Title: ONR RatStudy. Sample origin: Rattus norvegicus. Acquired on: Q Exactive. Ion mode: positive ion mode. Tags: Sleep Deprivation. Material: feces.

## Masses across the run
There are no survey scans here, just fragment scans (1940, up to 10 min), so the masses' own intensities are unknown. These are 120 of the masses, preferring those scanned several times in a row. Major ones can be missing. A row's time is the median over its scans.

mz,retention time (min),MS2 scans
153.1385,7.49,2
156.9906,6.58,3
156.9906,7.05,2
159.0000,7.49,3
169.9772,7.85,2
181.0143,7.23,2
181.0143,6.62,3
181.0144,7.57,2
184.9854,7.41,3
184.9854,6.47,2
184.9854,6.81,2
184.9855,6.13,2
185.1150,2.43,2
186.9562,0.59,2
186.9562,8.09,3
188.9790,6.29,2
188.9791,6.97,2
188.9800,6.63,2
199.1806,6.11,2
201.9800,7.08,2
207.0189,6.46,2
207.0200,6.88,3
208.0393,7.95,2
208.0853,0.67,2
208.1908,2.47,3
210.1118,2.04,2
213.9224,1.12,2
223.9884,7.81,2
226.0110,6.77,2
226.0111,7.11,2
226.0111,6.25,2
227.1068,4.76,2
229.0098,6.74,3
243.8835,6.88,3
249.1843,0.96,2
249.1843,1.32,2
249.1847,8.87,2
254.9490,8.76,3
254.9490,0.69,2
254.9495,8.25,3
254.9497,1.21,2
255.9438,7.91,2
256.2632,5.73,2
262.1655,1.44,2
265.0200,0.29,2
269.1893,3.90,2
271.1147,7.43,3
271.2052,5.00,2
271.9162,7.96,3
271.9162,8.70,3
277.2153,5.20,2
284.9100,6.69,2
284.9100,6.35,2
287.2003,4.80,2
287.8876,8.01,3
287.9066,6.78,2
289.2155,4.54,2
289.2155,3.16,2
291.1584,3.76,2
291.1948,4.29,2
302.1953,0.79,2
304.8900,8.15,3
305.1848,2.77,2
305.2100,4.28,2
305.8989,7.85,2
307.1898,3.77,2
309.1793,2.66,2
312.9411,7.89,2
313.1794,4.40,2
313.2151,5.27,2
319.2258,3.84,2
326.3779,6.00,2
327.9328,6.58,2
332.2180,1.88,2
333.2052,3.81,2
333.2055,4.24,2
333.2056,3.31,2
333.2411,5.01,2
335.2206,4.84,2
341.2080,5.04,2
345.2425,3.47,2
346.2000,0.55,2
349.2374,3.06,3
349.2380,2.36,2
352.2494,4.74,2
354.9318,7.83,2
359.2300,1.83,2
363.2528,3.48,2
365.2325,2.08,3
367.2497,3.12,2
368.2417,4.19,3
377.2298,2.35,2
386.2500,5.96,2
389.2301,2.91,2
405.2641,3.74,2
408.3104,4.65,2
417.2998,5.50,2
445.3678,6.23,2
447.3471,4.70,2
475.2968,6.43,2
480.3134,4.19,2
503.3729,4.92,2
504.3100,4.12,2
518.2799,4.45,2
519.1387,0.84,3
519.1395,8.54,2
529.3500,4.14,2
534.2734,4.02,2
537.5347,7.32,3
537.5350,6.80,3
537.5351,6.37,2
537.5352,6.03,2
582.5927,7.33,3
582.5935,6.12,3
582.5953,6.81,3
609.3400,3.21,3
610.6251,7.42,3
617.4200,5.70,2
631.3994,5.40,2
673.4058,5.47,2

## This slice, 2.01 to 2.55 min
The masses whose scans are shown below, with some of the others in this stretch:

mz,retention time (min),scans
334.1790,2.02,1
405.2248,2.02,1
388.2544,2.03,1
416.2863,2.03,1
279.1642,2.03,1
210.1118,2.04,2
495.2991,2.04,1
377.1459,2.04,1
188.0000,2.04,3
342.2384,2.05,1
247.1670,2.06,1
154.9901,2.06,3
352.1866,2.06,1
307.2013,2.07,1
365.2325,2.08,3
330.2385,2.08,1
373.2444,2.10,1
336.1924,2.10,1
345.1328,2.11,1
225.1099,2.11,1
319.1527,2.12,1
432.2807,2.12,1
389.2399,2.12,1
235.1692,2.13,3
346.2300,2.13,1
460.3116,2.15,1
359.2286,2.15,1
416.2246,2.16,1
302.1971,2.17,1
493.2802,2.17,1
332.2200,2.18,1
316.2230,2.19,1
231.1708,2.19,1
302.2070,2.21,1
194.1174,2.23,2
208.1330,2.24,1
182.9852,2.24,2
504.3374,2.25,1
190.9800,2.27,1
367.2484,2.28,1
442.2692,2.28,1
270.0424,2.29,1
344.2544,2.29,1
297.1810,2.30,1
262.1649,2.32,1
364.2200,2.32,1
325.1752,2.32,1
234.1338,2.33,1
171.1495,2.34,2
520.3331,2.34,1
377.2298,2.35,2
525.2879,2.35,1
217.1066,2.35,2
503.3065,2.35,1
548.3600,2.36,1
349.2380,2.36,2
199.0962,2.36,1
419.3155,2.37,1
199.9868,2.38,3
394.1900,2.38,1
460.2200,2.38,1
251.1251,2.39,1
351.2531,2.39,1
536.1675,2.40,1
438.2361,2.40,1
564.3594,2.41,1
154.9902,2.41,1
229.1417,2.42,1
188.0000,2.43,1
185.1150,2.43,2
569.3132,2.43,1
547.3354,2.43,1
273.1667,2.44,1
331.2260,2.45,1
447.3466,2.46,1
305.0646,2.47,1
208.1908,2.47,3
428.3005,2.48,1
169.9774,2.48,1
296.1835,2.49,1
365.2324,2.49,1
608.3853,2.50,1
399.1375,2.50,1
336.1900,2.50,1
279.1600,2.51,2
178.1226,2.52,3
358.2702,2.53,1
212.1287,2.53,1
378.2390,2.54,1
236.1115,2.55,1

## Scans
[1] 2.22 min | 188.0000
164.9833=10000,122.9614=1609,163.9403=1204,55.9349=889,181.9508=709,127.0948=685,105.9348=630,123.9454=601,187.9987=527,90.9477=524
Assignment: Likely inorganic or metal-containing ion.

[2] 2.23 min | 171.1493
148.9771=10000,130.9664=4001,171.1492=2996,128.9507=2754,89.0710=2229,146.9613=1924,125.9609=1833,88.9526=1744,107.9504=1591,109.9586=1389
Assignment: Tentative composition C9H19N2O+. This scan alone may not settle the call. Much of the strong signal is not assigned to this ion.

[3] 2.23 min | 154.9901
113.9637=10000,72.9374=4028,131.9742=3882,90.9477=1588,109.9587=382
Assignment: Likely inorganic or metal-containing ion.

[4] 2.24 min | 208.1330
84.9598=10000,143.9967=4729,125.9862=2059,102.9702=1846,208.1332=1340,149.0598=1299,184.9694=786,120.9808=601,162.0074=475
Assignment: Tentative composition C12H18NO2+. Much of the strong signal is not assigned to this ion.

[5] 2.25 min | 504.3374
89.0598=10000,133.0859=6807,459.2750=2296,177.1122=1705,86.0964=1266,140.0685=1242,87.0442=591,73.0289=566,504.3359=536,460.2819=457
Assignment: [M+NH4]+ of C22H46O11; best candidate, uncertain: CCOCCOCCOCCOCCOCCOCCOCCOCCOCCOCCO.
Assigned peaks:
504.3359 C22H50NO11+ (precursor)
177.1122 C8H17O4+
133.0859 C6H13O3+
89.0598 C4H9O2+
87.0442 C4H7O2+
73.0289 C3H5O2+
Ranked candidates for C22H46O11 [M+NH4]+:
CCOCCOCCOCCOCCOCCOCCOCCOCCOCCOCCO (0.61)
OCCOCCOCCOCCOCCCCOCCOCCOCCOCCOCCO (0.03)
none of these (0.36)

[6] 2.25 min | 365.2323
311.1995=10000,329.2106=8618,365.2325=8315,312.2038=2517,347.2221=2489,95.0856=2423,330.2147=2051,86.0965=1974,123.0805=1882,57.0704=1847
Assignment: Losses from the precursor: H2O to 347.2221, 2 H2O to 329.2106, 3 H2O to 311.1995. By mass alone: 95.0856 C7H11+, 86.0965 C5H12N+, 57.0704 C4H9+.

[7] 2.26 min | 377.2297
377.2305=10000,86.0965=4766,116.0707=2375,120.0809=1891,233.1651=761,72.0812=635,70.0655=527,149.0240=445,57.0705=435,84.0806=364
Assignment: C17H34N3O4S+; most likely C17H33N3O4S as [M+H]+. No structure assigned. The selected precursor is its M+1 isotope peak.

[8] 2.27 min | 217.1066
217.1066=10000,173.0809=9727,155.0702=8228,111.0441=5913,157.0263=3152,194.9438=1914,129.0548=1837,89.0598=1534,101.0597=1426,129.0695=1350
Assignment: Tentatively Lactone G (AA-DEG), O=C1CCCCC(=O)OCCOCCO1 or a related isomer (C10H16O5, [M+H]+).
Assigned peaks:
217.1066 C10H17O5+ (precursor)
173.0809 C8H13O4+ (C2H4O lost)
155.0702 C8H11O3+ (C2H6O2 lost)
129.0548 C6H9O3+ (C4H8O2 lost)
111.0441 C6H7O2+ (C4H10O3 lost)
101.0597 C5H9O2+ (C5H8O3 lost)
89.0598 C4H9O2+ (C6H8O3 lost)
Ranked candidates for C10H16O5 [M+H]+:
Lactone G (AA-DEG), O=C1CCCCC(=O)OCCOCCO1 (0.49)
none of these (0.51)

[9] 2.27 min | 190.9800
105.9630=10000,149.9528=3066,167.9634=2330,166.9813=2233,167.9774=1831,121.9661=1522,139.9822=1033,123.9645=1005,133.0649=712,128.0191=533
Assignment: Likely inorganic or metal-containing ion.

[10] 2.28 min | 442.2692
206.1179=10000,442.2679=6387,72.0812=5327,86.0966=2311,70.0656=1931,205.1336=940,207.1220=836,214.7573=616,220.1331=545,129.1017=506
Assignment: C25H36N3O4+; most likely C25H35N3O4 as [M+H]+. No structure assigned.
Assigned peaks:
442.2679 C25H36N3O4+ (precursor)
220.1331 C13H18NO2+
206.1179 C12H16NO2+
205.1336 C12H17N2O+
129.1017 C6H13N2O+
86.0966 C5H12N+
72.0812 C4H10N+
70.0656 C4H8N+
Ranked candidates for C25H35N3O4 [M+H]+:
NCCCCN(CCCNC(=O)CCc1ccc(O)cc1)C(=O)CCc1ccc(O)cc1 (in silico) (0.09)
O=C(CCc1ccc(O)cc1)NCCCCNCCCNC(=O)CCc1ccc(O)cc1 (in silico) (0.05)
none of these (0.86)

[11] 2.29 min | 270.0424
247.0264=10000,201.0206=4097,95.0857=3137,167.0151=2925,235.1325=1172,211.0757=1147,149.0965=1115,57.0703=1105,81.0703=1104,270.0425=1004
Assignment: By mass alone: 95.0857 C7H11+, 81.0703 C6H9+, 57.0703 C4H9+.

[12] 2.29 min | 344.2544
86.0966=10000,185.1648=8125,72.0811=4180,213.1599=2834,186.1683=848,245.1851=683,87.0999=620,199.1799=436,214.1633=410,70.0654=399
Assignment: C17H34N3O4+; most likely C17H33N3O4 as [M+H]+. No structure assigned.
Assigned peaks:
245.1851 C12H25N2O3+ (C5H9NO lost)
213.1599 C11H21N2O2+ (C6H13NO2 lost)
199.1799 C11H23N2O+ (C6H11NO3 lost)
185.1648 C10H21N2O+ (C7H13NO3 lost)
86.0966 C5H12N+
72.0811 C4H10N+
Ranked candidates for C17H33N3O4 [M+H]+:
Val-Ile-Ile, CCC(C)C(NC(=O)C(NC(=O)C(N)C(C)C)C(C)CC)C(=O)O (0.06)
Val-Ile-Leu, CCC(C)C(NC(=O)C(N)C(C)C)C(=O)NC(CC(C)C)C(=O)O (0.04)
Val-Leu-Ile, CCC(C)C(NC(=O)C(CC(C)C)NC(=O)C(N)C(C)C)C(=O)O (0.03)
none of these (0.87)

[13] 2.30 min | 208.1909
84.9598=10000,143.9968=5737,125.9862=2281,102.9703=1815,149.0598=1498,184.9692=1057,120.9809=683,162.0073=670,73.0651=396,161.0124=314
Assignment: Tentative composition C10H26NO3+. The call may need more than this one scan. Much of the strong signal is not assigned to this ion.

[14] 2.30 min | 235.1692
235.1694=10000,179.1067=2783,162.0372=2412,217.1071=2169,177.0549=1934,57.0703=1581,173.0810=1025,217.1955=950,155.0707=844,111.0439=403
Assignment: C15H23O2+; most likely C15H22O2 as [M+H]+. No structure assigned.

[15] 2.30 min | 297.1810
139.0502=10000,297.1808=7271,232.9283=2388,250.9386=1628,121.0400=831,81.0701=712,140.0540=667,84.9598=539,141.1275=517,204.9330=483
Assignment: Tentative composition C15H25N2O4+. The call may need more than this one scan.
Assigned peaks:
297.1808 C15H25N2O4+ (precursor)
141.1275 C9H17O+ (C6H8N2O3 lost)
139.0502 C6H7N2O2+ (C9H18O2 lost)
121.0400 C6H5N2O+ (C9H20O3 lost)
81.0701 C6H9+

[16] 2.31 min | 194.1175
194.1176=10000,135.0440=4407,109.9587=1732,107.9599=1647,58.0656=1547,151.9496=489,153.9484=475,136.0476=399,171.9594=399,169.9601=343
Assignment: C11H16NO2+; most likely C11H15NO2 as [M+H]+. No structure assigned.
Assigned peaks:
194.1176 C11H16NO2+ (precursor)
135.0440 C8H7O2+ (C3H9N lost)
58.0656 C3H8N+ (C8H8O2 lost)

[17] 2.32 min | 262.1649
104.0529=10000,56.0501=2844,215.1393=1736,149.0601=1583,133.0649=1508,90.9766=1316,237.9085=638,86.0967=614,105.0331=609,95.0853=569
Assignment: The ion is C12H24NO5+. This scan alone may not settle the call. Much of the strong signal is not assigned to this ion.

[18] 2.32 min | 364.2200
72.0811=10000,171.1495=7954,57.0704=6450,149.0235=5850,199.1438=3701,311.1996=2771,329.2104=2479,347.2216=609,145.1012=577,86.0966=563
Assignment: By mass alone: 145.1012 C11H13+, 86.0966 C5H12N+, 72.0811 C4H10N+, 57.0704 C4H9+.

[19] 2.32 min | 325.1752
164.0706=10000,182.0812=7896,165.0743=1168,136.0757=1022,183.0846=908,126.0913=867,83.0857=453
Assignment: Tentative composition C16H25N2O5+. The call may need more than this one scan.
Assigned peaks:
182.0812 C9H12NO3+ (C7H13NO2 lost)
164.0706 C9H10NO2+ (C7H15NO3 lost)
136.0757 C8H10NO+ (C8H15NO4 lost)
126.0913 C7H12NO+ (C9H13NO4 lost)
83.0857 C6H11+

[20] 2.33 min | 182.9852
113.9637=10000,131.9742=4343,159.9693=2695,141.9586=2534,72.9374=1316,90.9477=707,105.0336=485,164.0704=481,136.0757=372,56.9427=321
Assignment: Likely inorganic or metal-containing ion.

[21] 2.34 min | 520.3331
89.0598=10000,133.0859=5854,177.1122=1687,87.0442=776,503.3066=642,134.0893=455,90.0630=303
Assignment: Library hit: undecaethylene glycol; C22H46O12; [M+NH4]+; OCCOCCOCCOCCOCCOCCOCCOCCOCCOCCOCCO.
Assigned peaks:
503.3066 C22H47O12+ (NH3 lost)
177.1122 C8H17O4+ from *CCOCCOCCOCCO
133.0859 C6H13O3+ from *CCOCCOCCO
89.0598 C4H9O2+ from *CCOCCO
87.0442 C4H7O2+

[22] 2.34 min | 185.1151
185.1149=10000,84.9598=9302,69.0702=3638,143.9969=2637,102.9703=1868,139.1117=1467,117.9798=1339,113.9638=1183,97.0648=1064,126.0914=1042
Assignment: Likely inorganic or metal-containing ion. This scan alone may not settle the call.

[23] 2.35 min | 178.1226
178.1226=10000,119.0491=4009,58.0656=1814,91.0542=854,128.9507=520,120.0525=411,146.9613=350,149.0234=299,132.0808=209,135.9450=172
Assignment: Tentatively trimethyl(phenacyl)azanium, C[N+](C)(C)CC(=O)c1ccccc1 or a related isomer (C11H16NO, [M]+).
Assigned peaks:
178.1226 C11H16NO+ (precursor)
132.0808 C9H10N+ (C2H6O lost)
119.0491 C8H7O+ (C3H9N lost)
91.0542 C7H7+ (C4H9NO lost)
58.0656 C3H8N+ (C8H8O lost)
Ranked candidates for C11H16NO [M]+:
trimethyl(phenacyl)azanium, C[N+](C)(C)CC(=O)c1ccccc1 (0.37)
none of these (0.63)

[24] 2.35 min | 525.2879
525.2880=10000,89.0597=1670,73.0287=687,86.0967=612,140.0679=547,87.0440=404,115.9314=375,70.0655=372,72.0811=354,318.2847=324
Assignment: Comes out with scan 21, and together they fit one molecule, C22H46O12, as [M+NH4]+ there and [M+Na]+ here. Going by this scan only: By mass alone: 89.0597 C4H9O2+, 87.0440 C4H7O2+, 86.0967 C5H12N+, 73.0287 C3H5O2+, 72.0811 C4H10N+, 70.0655 C4H8N+.

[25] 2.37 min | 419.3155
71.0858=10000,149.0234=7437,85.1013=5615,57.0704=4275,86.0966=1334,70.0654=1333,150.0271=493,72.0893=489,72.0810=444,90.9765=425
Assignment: By mass alone: 86.0966 C5H12N+, 85.1013 C6H13+, 71.0858 C5H11+, 70.0654 C4H8N+, 57.0704 C4H9+.

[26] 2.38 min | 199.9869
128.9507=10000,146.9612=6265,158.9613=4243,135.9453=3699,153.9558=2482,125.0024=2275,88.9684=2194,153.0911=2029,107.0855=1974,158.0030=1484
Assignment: Likely inorganic or metal-containing ion.

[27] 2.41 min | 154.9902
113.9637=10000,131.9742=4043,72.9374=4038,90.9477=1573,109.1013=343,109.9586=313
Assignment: Likely inorganic or metal-containing ion.

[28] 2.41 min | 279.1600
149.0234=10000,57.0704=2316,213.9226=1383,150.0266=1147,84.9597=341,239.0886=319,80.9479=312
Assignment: C16H23O4+; most likely C16H22O4 as [M+H]+. No structure assigned.
Assigned peaks:
149.0234 C8H5O3+ (C8H18O lost)
57.0704 C4H9+

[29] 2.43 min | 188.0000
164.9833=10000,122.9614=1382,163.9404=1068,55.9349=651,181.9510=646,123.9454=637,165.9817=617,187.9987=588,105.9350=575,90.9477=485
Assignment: Likely inorganic or metal-containing ion.

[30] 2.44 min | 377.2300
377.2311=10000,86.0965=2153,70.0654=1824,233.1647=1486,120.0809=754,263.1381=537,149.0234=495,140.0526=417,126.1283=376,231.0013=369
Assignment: By mass alone: 126.1283 C8H16N+, 120.0809 C8H10N+, 86.0965 C5H12N+, 70.0654 C4H8N+. Ranked ion formulas (unconfirmed): C17H33N2O7+ 0.10.

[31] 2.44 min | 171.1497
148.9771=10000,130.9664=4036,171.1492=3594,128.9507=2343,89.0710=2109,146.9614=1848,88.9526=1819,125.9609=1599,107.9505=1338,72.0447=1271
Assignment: Tentative composition C9H19N2O+. Much of the strong signal is not assigned to this ion.

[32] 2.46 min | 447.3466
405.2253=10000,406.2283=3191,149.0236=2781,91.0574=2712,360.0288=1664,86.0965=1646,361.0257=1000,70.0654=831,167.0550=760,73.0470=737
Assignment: By mass alone: 86.0965 C5H12N+, 70.0654 C4H8N+.

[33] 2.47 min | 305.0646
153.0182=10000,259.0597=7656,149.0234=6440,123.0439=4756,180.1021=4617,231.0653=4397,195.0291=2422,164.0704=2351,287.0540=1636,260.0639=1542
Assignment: Formula C15H12O7, ion [M+H]+. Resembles Taxifolin (O=C1c2c(O)cc(O)cc2OC(c2ccc(O)c(O)c2)C1O) but not peak for peak; possibly an isomer. The isomer 2-(3,4-dihydroxyphenyl)-3,5,7-trihydroxy-2,3-dihydrochromen-4-one (O=C1C(O)c2c(O)cc(O)cc2OC1c1ccc(O)c(O)c1) fits about as well.
Assigned peaks:
287.0540 C15H11O6+ (H2O lost)
259.0597 C14H11O5+ (CH2O2 lost)
231.0653 C13H11O4+ (C2H2O3 lost)
195.0291 C9H7O5+ (C6H6O2 lost)
153.0182 C7H5O4+ (C8H8O3 lost)
149.0234 C8H5O3+ (C7H8O4 lost)
123.0439 C7H7O2+ (C8H6O5 lost)

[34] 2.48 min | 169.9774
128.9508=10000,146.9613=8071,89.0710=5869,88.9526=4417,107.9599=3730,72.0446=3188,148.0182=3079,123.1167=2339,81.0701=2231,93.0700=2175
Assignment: Likely metal adduct ion.

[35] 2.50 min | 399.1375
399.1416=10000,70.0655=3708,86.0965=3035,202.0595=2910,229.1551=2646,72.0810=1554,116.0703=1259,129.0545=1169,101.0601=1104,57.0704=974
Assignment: By mass alone: 116.0703 C5H10NO2+, 86.0965 C5H12N+, 72.0810 C4H10N+, 70.0655 C4H8N+, 57.0704 C4H9+.

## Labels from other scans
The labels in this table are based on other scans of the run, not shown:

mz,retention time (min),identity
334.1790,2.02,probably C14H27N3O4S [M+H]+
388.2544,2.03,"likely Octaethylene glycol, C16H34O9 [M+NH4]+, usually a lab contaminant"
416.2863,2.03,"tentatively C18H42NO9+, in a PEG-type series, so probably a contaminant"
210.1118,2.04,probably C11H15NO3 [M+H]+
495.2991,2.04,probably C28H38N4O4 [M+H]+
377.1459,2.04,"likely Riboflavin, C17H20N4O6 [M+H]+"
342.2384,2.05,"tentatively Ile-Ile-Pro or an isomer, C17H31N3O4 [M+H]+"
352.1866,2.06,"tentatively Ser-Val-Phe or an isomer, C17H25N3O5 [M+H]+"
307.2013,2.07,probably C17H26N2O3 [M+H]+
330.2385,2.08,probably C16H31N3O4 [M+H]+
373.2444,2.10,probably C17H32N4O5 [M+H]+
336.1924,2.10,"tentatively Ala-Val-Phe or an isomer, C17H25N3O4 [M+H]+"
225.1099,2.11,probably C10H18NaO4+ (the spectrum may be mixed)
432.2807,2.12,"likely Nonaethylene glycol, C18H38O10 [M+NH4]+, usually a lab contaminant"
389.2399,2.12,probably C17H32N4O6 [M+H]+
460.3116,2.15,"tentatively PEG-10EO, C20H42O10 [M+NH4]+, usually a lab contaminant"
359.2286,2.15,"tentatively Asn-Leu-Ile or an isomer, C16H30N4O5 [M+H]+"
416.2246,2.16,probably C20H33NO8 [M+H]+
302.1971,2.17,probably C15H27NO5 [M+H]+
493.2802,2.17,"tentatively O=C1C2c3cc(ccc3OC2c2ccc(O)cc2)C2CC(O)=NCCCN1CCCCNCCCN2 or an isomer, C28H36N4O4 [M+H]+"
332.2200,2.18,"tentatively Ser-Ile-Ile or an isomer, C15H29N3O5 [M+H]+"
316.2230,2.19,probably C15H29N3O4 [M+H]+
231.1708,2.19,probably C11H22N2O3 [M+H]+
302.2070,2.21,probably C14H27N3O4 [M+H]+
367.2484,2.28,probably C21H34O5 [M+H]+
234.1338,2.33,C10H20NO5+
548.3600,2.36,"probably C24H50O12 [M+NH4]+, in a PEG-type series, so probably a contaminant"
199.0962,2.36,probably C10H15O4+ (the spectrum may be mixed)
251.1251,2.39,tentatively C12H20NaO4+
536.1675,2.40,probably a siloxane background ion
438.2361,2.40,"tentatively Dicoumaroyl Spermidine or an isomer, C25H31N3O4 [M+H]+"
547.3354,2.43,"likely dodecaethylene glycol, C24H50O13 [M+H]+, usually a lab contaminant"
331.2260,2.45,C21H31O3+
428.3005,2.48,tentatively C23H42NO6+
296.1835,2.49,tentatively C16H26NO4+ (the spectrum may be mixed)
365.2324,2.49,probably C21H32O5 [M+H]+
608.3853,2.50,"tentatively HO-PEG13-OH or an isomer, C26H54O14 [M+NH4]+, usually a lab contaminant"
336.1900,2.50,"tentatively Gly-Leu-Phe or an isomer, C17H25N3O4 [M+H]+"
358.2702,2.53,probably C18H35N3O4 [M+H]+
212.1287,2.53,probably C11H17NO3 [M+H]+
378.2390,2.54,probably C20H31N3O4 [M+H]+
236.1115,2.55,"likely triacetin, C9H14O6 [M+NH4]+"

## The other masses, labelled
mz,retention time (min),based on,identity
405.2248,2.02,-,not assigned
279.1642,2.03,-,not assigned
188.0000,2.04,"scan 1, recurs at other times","probably an inorganic or metal-containing ion (perhaps background, or a peak's tail)"
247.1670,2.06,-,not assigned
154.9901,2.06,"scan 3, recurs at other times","probably an inorganic or metal-containing ion (perhaps background, or a peak's tail)"
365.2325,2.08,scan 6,not assigned
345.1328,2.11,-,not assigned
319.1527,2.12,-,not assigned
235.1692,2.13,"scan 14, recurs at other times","probably C15H22O2 [M+H]+ (perhaps background, or a peak's tail)"
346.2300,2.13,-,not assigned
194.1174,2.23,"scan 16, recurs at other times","probably C11H15NO2 [M+H]+ (perhaps background, or a peak's tail)"
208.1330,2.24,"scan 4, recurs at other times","tentatively C12H18NO2+ (the spectrum may be mixed) (perhaps background, or a peak's tail)"
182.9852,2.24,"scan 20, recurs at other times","probably an inorganic or metal-containing ion (perhaps background, or a peak's tail)"
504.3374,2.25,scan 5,"tentatively CCOCCOCCOCCOCCOCCOCCOCCOCCOCCOCCO, C22H46O11 [M+NH4]+, usually a lab contaminant"
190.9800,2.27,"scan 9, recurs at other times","probably an inorganic or metal-containing ion (perhaps background, or a peak's tail)"
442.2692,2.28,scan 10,probably C25H35N3O4 [M+H]+
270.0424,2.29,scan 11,not assigned
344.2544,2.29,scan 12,probably C17H33N3O4 [M+H]+
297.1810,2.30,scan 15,tentatively C15H25N2O4+
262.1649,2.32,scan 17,probably C12H24NO5+ (the spectrum may be mixed)
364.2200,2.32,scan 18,not assigned
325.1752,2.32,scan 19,tentatively C16H25N2O5+
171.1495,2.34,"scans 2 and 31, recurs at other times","tentatively C9H19N2O+ (the spectrum may be mixed) (perhaps background, or a peak's tail)"
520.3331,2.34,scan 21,"putatively undecaethylene glycol, C22H46O12 [M+NH4]+, usually a lab contaminant"
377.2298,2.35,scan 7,perhaps an isotope peak of C17H34N3O4S+
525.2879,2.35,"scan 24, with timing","probably [M+Na]+ of the molecule that gives 520.3331 (putatively undecaethylene glycol), usually a lab contaminant"
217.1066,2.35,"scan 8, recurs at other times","tentatively Lactone G (AA-DEG) or an isomer, C10H16O5 [M+H]+, usually a lab contaminant (perhaps background, or a peak's tail)"
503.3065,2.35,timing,"probably [M+H]+ of the molecule that gives 520.3331 (putatively undecaethylene glycol), usually a lab contaminant"
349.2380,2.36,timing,probably [M+H-H2O]+ of the molecule that gives 367.2484 (C21H34O5)
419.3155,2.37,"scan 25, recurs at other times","not assigned (perhaps background, or a peak's tail)"
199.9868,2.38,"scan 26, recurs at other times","probably an inorganic or metal-containing ion (perhaps background, or a peak's tail)"
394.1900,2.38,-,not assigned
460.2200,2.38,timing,probably [M+Na]+ of the molecule that gives 438.2361 (tentatively Dicoumaroyl Spermidine or an isomer)
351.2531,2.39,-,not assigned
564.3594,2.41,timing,"probably [M+NH4]+ of the molecule that gives 547.3354 (likely dodecaethylene glycol), usually a lab contaminant"
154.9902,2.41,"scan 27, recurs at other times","probably an inorganic or metal-containing ion (perhaps background, or a peak's tail)"
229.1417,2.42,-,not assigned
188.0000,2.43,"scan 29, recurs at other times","probably an inorganic or metal-containing ion (perhaps background, or a peak's tail)"
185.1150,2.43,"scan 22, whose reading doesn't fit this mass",not assigned
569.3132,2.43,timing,"probably [M+Na]+ of the molecule that gives 547.3354 (likely dodecaethylene glycol), usually a lab contaminant"
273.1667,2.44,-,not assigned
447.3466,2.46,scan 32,not assigned
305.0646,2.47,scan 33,"tentatively Taxifolin or an isomer, C15H12O7 [M+H]+"
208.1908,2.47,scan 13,tentatively C10H26NO3+ (the spectrum may be mixed)
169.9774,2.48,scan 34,probably a metal adduct ion
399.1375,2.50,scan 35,not assigned
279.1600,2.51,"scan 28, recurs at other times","probably C16H22O4 [M+H]+ (perhaps background, or a peak's tail)"
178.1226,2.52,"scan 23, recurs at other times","tentatively trimethyl(phenacyl)azanium or an isomer, C11H16NO [M]+ (perhaps background, or a peak's tail)"

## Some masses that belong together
- At 2.28 min, 2 masses probably come from one molecule, C21H34O5: 367.2484 [M+H]+ and 349.2380 [M+H-H2O]+.
- At 2.34 min, 3 masses probably come from one molecule, putatively undecaethylene glycol (C22H46O12), usually a lab contaminant: 520.3331 [M+NH4]+, 503.3065 [M+H]+ and 525.2879 [M+Na]+.
- At 2.40 min, 2 masses probably come from one molecule, tentatively Dicoumaroyl Spermidine or an isomer (C25H31N3O4): 438.2361 [M+H]+ and 460.2200 [M+Na]+.
- At 2.43 min, 3 masses probably come from one molecule, likely dodecaethylene glycol (C24H50O13), usually a lab contaminant: 547.3354 [M+H]+, 569.3132 [M+Na]+ and 564.3594 [M+NH4]+.